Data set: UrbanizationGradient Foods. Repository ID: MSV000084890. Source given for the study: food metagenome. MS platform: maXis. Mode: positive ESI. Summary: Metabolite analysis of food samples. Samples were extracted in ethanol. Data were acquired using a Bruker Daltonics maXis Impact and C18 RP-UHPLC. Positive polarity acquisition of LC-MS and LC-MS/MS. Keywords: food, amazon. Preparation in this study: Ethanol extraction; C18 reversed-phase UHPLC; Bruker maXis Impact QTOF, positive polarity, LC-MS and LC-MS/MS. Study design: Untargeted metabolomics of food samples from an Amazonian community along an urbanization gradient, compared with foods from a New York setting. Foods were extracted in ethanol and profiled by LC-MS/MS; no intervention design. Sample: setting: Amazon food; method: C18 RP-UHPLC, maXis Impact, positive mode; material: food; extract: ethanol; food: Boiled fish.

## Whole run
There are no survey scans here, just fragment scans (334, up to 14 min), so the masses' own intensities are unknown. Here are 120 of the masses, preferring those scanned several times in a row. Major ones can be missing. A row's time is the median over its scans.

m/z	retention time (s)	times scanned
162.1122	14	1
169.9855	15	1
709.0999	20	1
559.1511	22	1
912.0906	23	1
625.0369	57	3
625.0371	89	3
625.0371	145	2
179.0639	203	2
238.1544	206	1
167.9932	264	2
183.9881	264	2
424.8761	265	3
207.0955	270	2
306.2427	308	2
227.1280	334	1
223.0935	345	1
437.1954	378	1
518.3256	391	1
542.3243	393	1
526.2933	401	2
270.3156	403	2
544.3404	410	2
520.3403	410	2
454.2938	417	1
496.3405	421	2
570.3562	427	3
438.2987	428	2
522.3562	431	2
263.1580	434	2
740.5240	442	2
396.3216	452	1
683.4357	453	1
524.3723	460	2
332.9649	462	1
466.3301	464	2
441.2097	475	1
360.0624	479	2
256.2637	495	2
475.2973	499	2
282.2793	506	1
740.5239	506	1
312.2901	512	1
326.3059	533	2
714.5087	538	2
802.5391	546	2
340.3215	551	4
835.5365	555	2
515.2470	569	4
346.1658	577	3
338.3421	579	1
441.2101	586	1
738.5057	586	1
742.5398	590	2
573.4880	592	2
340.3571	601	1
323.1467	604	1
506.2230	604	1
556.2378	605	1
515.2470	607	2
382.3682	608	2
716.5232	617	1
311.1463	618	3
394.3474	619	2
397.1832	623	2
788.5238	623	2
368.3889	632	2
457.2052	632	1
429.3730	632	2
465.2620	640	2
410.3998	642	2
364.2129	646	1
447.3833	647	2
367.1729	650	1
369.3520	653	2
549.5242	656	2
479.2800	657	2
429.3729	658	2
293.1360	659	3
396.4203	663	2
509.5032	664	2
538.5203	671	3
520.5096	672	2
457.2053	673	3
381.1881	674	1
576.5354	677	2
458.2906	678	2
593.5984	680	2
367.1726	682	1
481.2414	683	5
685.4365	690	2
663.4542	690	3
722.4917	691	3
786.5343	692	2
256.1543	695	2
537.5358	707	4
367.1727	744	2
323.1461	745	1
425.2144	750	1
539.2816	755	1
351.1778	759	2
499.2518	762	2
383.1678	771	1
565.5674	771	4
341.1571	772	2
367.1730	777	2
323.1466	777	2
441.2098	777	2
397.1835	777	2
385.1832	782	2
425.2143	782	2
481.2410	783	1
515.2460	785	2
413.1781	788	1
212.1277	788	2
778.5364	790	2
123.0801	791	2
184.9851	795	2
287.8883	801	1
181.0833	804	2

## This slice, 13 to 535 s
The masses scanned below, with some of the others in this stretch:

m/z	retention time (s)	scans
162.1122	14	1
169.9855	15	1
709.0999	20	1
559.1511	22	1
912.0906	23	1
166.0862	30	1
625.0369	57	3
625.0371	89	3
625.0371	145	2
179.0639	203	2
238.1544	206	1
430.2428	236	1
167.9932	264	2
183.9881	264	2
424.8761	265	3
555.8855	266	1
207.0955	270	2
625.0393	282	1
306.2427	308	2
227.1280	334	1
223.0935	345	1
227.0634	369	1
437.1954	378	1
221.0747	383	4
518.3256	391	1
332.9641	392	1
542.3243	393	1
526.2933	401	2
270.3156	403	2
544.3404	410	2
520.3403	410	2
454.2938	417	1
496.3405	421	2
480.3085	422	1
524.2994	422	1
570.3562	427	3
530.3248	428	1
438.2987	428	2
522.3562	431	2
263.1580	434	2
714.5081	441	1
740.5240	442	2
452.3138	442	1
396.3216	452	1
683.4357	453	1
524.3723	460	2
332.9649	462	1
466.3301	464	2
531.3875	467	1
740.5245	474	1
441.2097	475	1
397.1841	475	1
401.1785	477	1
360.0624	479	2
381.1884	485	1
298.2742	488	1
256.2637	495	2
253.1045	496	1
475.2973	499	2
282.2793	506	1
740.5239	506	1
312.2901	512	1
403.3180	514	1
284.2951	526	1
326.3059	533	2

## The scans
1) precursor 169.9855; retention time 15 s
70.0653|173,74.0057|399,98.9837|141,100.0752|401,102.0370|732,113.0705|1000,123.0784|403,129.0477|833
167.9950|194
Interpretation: Unassigned.

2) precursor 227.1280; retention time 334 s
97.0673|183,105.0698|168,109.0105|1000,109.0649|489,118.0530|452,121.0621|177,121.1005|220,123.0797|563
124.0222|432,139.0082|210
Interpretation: Best ion formula, uncertain: C12H19O4+.

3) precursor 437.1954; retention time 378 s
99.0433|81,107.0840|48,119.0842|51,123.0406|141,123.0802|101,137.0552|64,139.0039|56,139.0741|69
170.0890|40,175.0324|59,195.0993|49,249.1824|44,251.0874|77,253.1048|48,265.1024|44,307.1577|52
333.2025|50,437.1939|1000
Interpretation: Best ion formula, uncertain: C24H30NaO6+. This scan alone may not settle the call.
Assigned peaks:
99.0433 C5H7O2+
195.0993 C9H16NaO3+
251.0874 C11H16NaO5+ loss of C13H14O
253.1048 C11H18NaO5+ loss of C13H12O
437.1939 precursor

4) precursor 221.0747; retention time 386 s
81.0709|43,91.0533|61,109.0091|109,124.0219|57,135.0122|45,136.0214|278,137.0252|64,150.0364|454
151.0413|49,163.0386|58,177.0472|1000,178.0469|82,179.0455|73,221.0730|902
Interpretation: Level 2: 2-(4-Morpholinyl)benzothiazole | C11H12N2OS | [M+H]+ | c1ccc2sc(N3CCOCC3)nc2c1. Class: Organoheterocyclic compounds > Benzothiazoles.
Assigned peaks:
124.0219 C6H6NS+ loss of C5H7NO
136.0214 C7H6NS+ from *c1nc2ccccc2s1
150.0364 C8H8NS+ loss of C3H5NO
177.0472 C9H9N2S+ loss of C2H4O
221.0730 precursor

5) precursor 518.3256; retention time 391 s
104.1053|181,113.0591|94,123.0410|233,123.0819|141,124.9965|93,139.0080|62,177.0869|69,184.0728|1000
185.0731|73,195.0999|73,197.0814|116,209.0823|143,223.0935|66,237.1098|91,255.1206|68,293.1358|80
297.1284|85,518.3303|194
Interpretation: A weak lead: LPC 18:3, C26H48NO7P, [M+H]+.
Assigned peaks:
113.0591 C6H9O2+
184.0728 C5H15NO4P+
197.0814 C10H13O4+

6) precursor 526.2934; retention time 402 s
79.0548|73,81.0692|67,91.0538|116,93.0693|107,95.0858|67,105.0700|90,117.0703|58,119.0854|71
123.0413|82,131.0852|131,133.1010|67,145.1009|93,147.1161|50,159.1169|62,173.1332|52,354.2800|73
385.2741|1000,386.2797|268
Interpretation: lysophosphatidylethanolamine; LPE 22:6; C27H44NO7P; [M+H]+. Double-bond position and branching are not determined.
Assigned peaks:
79.0548 C6H7+
81.0692 C6H9+
91.0538 C7H7+
93.0693 C7H9+
95.0858 C7H11+
105.0700 C8H9+
117.0703 C9H9+
119.0854 C9H11+
131.0852 C10H11+
133.1010 C10H13+
145.1009 C11H13+
147.1161 C11H15+
159.1169 C12H15+
354.2800 C24H36NO+ loss of C3H9O6P
385.2741 C25H37O3+ loss of C2H8NO4P

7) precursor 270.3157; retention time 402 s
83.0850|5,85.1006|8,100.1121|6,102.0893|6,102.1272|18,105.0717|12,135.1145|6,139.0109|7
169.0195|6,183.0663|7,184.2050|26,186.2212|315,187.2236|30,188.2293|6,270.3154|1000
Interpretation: The ion is C18H40N+. Class: Organonitrogen compounds.
Assigned peaks:
102.1272 C6H16N+ loss of C12H24
184.2050 C12H26N+ loss of C6H14
186.2212 C12H28N+ loss of C6H12
270.3154 precursor

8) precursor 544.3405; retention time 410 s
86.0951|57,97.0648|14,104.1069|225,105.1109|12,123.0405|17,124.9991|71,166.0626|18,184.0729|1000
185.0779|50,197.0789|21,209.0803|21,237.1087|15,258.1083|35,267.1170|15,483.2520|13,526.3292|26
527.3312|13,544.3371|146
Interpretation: lysophosphatidylcholine; LPC 20:4; C28H50NO7P; [M+H]+.
Assigned peaks:
104.1069 C5H14NO+
124.9991 C2H6O4P+
184.0729 C5H15NO4P+
544.3371 precursor

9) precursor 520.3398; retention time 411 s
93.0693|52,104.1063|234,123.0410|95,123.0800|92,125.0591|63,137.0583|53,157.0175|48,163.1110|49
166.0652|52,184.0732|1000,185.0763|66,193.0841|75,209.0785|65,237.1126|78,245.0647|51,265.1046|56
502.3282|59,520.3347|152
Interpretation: Lipid: LPC 18:2 (C26H50NO7P, [M+H]+).
Assigned peaks:
93.0693 C7H9+
104.1063 C5H14NO+
125.0591 C7H9O2+
163.1110 C11H15O+
166.0652 C12H8N+
184.0732 C5H15NO4P+
502.3282 C26H49NO6P+ loss of H2O
520.3347 precursor

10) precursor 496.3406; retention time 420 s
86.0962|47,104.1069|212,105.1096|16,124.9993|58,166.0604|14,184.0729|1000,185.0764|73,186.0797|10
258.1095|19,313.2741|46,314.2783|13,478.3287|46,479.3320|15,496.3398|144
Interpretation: Lipid: LPC 16:0 (C24H50NO7P, [M+H]+). Branching and the place of the chain on the backbone are not determined.
Assigned peaks:
86.0962 C5H12N+
104.1069 C5H14NO+
124.9993 C2H6O4P+
184.0729 C5H15NO4P+
313.2741 C19H37O3+ loss of C5H14NO4P
478.3287 C24H49NO6P+ loss of H2O
496.3398 precursor

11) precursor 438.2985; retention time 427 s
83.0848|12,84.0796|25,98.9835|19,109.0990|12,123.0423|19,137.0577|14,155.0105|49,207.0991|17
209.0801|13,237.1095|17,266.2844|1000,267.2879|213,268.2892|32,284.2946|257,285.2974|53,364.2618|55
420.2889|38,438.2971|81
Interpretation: Level 3: C21H44NO6P | [M+H]+ | LPE O-16:1 or isomer.
Assigned peaks:
83.0848 C6H11+
98.9835 H4O4P+
155.0105 C3H8O5P+
266.2844 C18H36N+ loss of C3H9O6P
284.2946 C18H38NO+ loss of C3H7O5P
364.2618 C18H39NO4P+ loss of C3H6O2
420.2889 C21H43NO5P+ loss of H2O
438.2971 precursor

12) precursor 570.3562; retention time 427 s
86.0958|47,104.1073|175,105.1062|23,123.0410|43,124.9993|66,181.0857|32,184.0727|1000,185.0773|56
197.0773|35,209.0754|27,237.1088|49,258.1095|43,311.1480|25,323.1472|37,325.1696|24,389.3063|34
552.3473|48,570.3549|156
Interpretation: lysophosphatidylcholine; LPC 22:5; C30H52NO7P; [M+H]+. Double-bond position and branching are not determined.
Assigned peaks:
86.0958 C5H12N+
104.1073 C5H14NO+
124.9993 C2H6O4P+
184.0727 C5H15NO4P+
258.1095 C8H21NO6P+
570.3549 precursor

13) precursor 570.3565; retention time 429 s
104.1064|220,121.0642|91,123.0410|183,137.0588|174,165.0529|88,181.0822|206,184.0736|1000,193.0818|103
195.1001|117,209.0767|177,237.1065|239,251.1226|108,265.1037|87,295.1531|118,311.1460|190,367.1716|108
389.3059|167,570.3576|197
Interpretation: Fragments are those of a lysophosphatidylcholine. Mass fits LPC 22:5, C30H52NO7P, as [M+H]+.
Assigned peaks:
104.1064 C5H14NO+
121.0642 C8H9O+
184.0736 C5H15NO4P+
389.3059 C25H41O3+ loss of C5H12NO4P
570.3576 precursor

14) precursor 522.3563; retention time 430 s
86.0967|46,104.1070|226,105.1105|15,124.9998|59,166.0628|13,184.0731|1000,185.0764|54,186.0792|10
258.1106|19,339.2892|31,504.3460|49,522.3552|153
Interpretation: lysophosphatidylcholine; LPC 18:1; C26H52NO7P; [M+H]+.
Assigned peaks:
86.0967 C5H12N+
104.1070 C5H14NO+
124.9998 C2H6O4P+
184.0731 C5H15NO4P+
504.3460 C26H51NO6P+ loss of H2O
522.3552 precursor

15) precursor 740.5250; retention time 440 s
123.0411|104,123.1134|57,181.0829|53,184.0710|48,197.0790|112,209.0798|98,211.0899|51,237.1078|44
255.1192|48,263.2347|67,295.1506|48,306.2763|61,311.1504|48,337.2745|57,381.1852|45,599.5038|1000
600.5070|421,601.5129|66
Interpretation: Level 3: PE 36:4 | C41H74NO8P | [M+H]+.
Assigned peaks:
337.2745 C21H37O3+
599.5038 C39H67O4+ loss of C2H8NO4P

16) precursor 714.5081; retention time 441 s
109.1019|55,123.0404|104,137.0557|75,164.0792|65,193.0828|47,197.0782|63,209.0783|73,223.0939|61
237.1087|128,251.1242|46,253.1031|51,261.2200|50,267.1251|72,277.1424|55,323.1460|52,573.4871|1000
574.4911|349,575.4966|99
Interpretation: PE 34:3, C39H72NO8P, [M+H]+; phosphatidylethanolamine by its class-specific fragments. Only the total of carbons and double bonds is known.
Assigned peaks:
109.1019 C8H13+
261.2200 C18H29O+
277.1424 C16H21O4+
573.4871 C37H65O4+ loss of C2H8NO4P

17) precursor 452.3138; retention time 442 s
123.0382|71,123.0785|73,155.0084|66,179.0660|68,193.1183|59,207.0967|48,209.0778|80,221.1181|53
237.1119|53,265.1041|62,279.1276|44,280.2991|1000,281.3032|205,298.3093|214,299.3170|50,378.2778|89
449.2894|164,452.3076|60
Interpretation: Best ion formula, uncertain: C22H47NO6P+.
Assigned peaks:
221.1181 C13H17O3+
280.2991 C19H38N+ loss of C3H9O6P
298.3093 C19H40NO+ loss of C3H7O5P
378.2778 C19H41NO4P+ loss of C3H6O2
452.3076 precursor

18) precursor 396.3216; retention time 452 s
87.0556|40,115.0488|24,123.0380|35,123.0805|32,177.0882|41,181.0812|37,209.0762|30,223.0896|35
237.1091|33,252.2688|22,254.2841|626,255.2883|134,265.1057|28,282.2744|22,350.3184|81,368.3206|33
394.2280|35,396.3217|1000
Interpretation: Ranked ion formulas (unconfirmed): C22H42N3O3+, score 0.26. Fragments with one fitting formula: 87.0556 C3H7N2O+.

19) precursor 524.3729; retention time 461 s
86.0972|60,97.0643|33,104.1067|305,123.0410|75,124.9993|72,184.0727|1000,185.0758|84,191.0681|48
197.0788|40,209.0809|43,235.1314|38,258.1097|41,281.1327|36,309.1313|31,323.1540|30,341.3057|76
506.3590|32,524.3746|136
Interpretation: Lipid: LPC 18:0 (C26H54NO7P, [M+H]+).
Assigned peaks:
86.0972 C5H12N+
104.1067 C5H14NO+
124.9993 C2H6O4P+
184.0727 C5H15NO4P+
258.1097 C8H21NO6P+
341.3057 C21H41O3+ loss of C5H14NO4P
524.3746 precursor

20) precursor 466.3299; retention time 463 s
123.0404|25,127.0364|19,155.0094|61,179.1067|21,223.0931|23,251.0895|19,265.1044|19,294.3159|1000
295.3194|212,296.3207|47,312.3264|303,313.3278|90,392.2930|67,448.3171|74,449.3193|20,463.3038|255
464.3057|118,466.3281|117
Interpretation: Ion C23H49NO6P+, likely [M+H]+ of C23H48NO6P; structure open. Class: Glycerophospholipids.
Chance of each structure for C23H48NO6P [M+H]+:
CCCCCCCCC=CCCCCCCCCNCCOP(=O)(O)OCC(O)CO (in silico): 9%
not listed: 91%
Assigned peaks:
155.0094 C3H8O5P+
294.3159 C20H40N+ loss of C3H9O6P
312.3264 C20H42NO+ loss of C3H7O5P
392.2930 C20H43NO4P+ loss of C3H6O2
448.3171 C23H47NO5P+ loss of H2O
466.3281 precursor

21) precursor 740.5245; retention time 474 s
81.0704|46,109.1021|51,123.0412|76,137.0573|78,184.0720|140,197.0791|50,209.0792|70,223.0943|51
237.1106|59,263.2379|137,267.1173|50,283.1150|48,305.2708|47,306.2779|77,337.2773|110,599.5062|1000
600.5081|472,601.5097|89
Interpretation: The ion is C41H75NO8P+.

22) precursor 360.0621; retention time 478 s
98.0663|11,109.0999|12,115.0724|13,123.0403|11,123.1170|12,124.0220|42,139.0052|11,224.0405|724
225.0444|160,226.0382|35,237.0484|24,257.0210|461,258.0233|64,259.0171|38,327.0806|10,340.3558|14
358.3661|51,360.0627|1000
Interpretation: Best ion formula, uncertain: C20H14N3S2+.
Assigned peaks:
124.0220 C6H6NS+
224.0405 C13H8N2S+•
257.0210 C13H9N2S2+ loss of C7H5N
360.0627 precursor

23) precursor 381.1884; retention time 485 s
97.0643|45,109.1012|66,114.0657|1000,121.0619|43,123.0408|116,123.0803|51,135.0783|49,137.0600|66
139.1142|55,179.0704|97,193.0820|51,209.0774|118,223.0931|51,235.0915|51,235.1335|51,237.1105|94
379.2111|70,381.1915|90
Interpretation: Best ion formula, uncertain: C18H30NaO7+. The call may need more than this one scan.

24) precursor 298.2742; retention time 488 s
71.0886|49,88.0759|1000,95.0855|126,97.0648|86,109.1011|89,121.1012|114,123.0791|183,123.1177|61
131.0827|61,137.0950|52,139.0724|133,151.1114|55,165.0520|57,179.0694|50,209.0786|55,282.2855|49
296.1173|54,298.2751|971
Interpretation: A weak lead: NAE 16:1, C18H35NO2, [M+H]+. The call may need more than this one scan.
Assigned peaks:
88.0759 C4H10NO+
95.0855 C7H11+
97.0648 C6H9O+
109.1011 C8H13+ loss of C10H23NO2
121.1012 C9H13+
137.0950 C9H13O+
151.1114 C10H15O+
298.2751 precursor

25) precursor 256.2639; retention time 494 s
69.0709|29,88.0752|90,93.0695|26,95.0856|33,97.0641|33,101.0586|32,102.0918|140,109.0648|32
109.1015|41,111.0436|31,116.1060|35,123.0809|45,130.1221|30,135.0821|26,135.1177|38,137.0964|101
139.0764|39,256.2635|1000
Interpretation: Ion C16H34NO+, likely [M+H]+ of C16H33NO; structure open.

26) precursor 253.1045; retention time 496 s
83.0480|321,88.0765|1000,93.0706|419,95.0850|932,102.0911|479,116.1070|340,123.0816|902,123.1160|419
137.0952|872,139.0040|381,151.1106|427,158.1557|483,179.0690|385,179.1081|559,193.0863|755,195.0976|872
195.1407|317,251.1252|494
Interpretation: Best ion formula, uncertain: C11H18NaO5+. This scan alone may not settle the call.

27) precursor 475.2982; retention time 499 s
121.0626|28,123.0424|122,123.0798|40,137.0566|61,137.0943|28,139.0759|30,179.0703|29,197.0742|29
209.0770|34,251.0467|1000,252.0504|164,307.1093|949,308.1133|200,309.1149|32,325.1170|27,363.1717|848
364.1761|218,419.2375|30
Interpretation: Ion C28H44O4P+, likely [M+H]+ of C28H43O4P; structure open.
Assigned peaks:
251.0467 C12H12O4P+
307.1093 C16H20O4P+ loss of C12H24
363.1717 C20H28O4P+ loss of C8H16

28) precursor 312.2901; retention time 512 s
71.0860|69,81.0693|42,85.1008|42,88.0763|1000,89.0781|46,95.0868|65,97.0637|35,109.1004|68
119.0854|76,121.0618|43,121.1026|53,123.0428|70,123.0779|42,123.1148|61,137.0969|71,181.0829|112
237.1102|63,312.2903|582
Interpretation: Ranked ion formulas (unconfirmed): C19H38NO2+, score 0.55. Top candidate: [M+H]+ of C19H37NO2. If C19H38NO2+: fragments: 119.0854 C9H11+, 109.1004 C8H13+, 88.0763 C4H10NO+, 85.1008 C6H13+, 81.0693 C6H9+, 71.0860 C5H11+.

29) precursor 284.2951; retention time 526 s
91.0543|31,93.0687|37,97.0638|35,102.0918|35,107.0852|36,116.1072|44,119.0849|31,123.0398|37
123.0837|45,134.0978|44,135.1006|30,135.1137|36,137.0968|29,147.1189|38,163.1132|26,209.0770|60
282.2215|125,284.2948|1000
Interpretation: Best ion formula, uncertain: C18H38NO+.

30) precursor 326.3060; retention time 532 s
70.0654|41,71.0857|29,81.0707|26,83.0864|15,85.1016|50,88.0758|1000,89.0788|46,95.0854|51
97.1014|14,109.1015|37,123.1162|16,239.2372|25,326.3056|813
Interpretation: The ion is C20H40NO2+.
Assigned peaks:
70.0654 C4H8N+
85.1016 C6H13+
88.0758 C4H10NO+
95.0854 C7H11+
326.3056 precursor

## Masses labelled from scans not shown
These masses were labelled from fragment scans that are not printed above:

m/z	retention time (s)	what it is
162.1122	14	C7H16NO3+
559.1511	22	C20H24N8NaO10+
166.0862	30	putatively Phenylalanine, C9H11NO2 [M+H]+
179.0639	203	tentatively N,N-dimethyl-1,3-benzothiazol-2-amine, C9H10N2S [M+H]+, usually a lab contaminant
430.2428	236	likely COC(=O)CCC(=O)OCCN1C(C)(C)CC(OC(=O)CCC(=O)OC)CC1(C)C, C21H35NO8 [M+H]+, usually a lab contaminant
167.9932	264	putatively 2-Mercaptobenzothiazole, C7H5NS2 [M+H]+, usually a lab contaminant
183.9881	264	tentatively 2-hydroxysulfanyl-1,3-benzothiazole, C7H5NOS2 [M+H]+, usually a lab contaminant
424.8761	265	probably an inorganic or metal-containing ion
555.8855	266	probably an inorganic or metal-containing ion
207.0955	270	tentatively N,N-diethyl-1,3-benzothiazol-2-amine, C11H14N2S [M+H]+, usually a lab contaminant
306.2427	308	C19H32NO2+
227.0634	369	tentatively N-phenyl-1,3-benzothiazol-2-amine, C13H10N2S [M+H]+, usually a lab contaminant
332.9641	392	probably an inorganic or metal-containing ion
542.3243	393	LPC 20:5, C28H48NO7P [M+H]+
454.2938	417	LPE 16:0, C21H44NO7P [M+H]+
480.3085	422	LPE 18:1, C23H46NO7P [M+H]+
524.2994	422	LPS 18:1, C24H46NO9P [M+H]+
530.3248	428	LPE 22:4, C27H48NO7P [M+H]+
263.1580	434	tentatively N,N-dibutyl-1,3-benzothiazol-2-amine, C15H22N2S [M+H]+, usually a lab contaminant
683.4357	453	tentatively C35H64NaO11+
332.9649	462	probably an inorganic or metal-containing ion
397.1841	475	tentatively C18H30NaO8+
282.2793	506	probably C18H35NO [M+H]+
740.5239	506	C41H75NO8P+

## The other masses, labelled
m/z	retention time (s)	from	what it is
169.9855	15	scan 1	unlabelled
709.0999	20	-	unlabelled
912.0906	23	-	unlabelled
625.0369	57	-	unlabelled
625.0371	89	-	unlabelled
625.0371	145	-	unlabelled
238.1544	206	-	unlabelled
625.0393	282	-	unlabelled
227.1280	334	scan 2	tentatively C12H19O4+
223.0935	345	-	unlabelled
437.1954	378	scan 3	tentatively C24H30NaO6+
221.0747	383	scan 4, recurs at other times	putatively 2-(4-Morpholinyl)benzothiazole, C11H12N2OS [M+H]+, usually a lab contaminant (perhaps background, or a peak's tail)
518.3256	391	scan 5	tentatively LPC 18:3, C26H48NO7P [M+H]+
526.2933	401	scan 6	LPE 22:6, C27H44NO7P [M+H]+
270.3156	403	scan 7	C18H40N+
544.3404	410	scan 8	LPC 20:4, C28H50NO7P [M+H]+
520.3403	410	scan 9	LPC 18:2, C26H50NO7P [M+H]+
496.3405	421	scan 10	LPC 16:0, C24H50NO7P [M+H]+
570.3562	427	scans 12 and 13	LPC 22:5, C30H52NO7P [M+H]+
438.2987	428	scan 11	tentatively LPE O-16:1 or an isomer, C21H44NO6P [M+H]+
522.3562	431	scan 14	LPC 18:1, C26H52NO7P [M+H]+
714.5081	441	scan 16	PE 34:3, C39H72NO8P [M+H]+
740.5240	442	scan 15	PE 36:4, C41H74NO8P [M+H]+
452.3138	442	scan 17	tentatively C22H47NO6P+
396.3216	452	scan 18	unlabelled
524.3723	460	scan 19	LPC 18:0, C26H54NO7P [M+H]+
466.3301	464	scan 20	probably C23H48NO6P [M+H]+
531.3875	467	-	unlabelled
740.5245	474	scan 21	probably C41H75NO8P+
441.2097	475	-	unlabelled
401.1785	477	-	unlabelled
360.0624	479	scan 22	tentatively C20H14N3S2+
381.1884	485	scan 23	tentatively C18H30NaO7+
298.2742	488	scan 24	tentatively NAE 16:1, C18H35NO2 [M+H]+
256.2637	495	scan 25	probably C16H33NO [M+H]+
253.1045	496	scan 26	tentatively C11H18NaO5+
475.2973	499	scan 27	probably C28H43O4P [M+H]+
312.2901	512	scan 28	unlabelled
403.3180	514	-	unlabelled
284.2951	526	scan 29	tentatively C18H38NO+
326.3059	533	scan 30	C20H40NO2+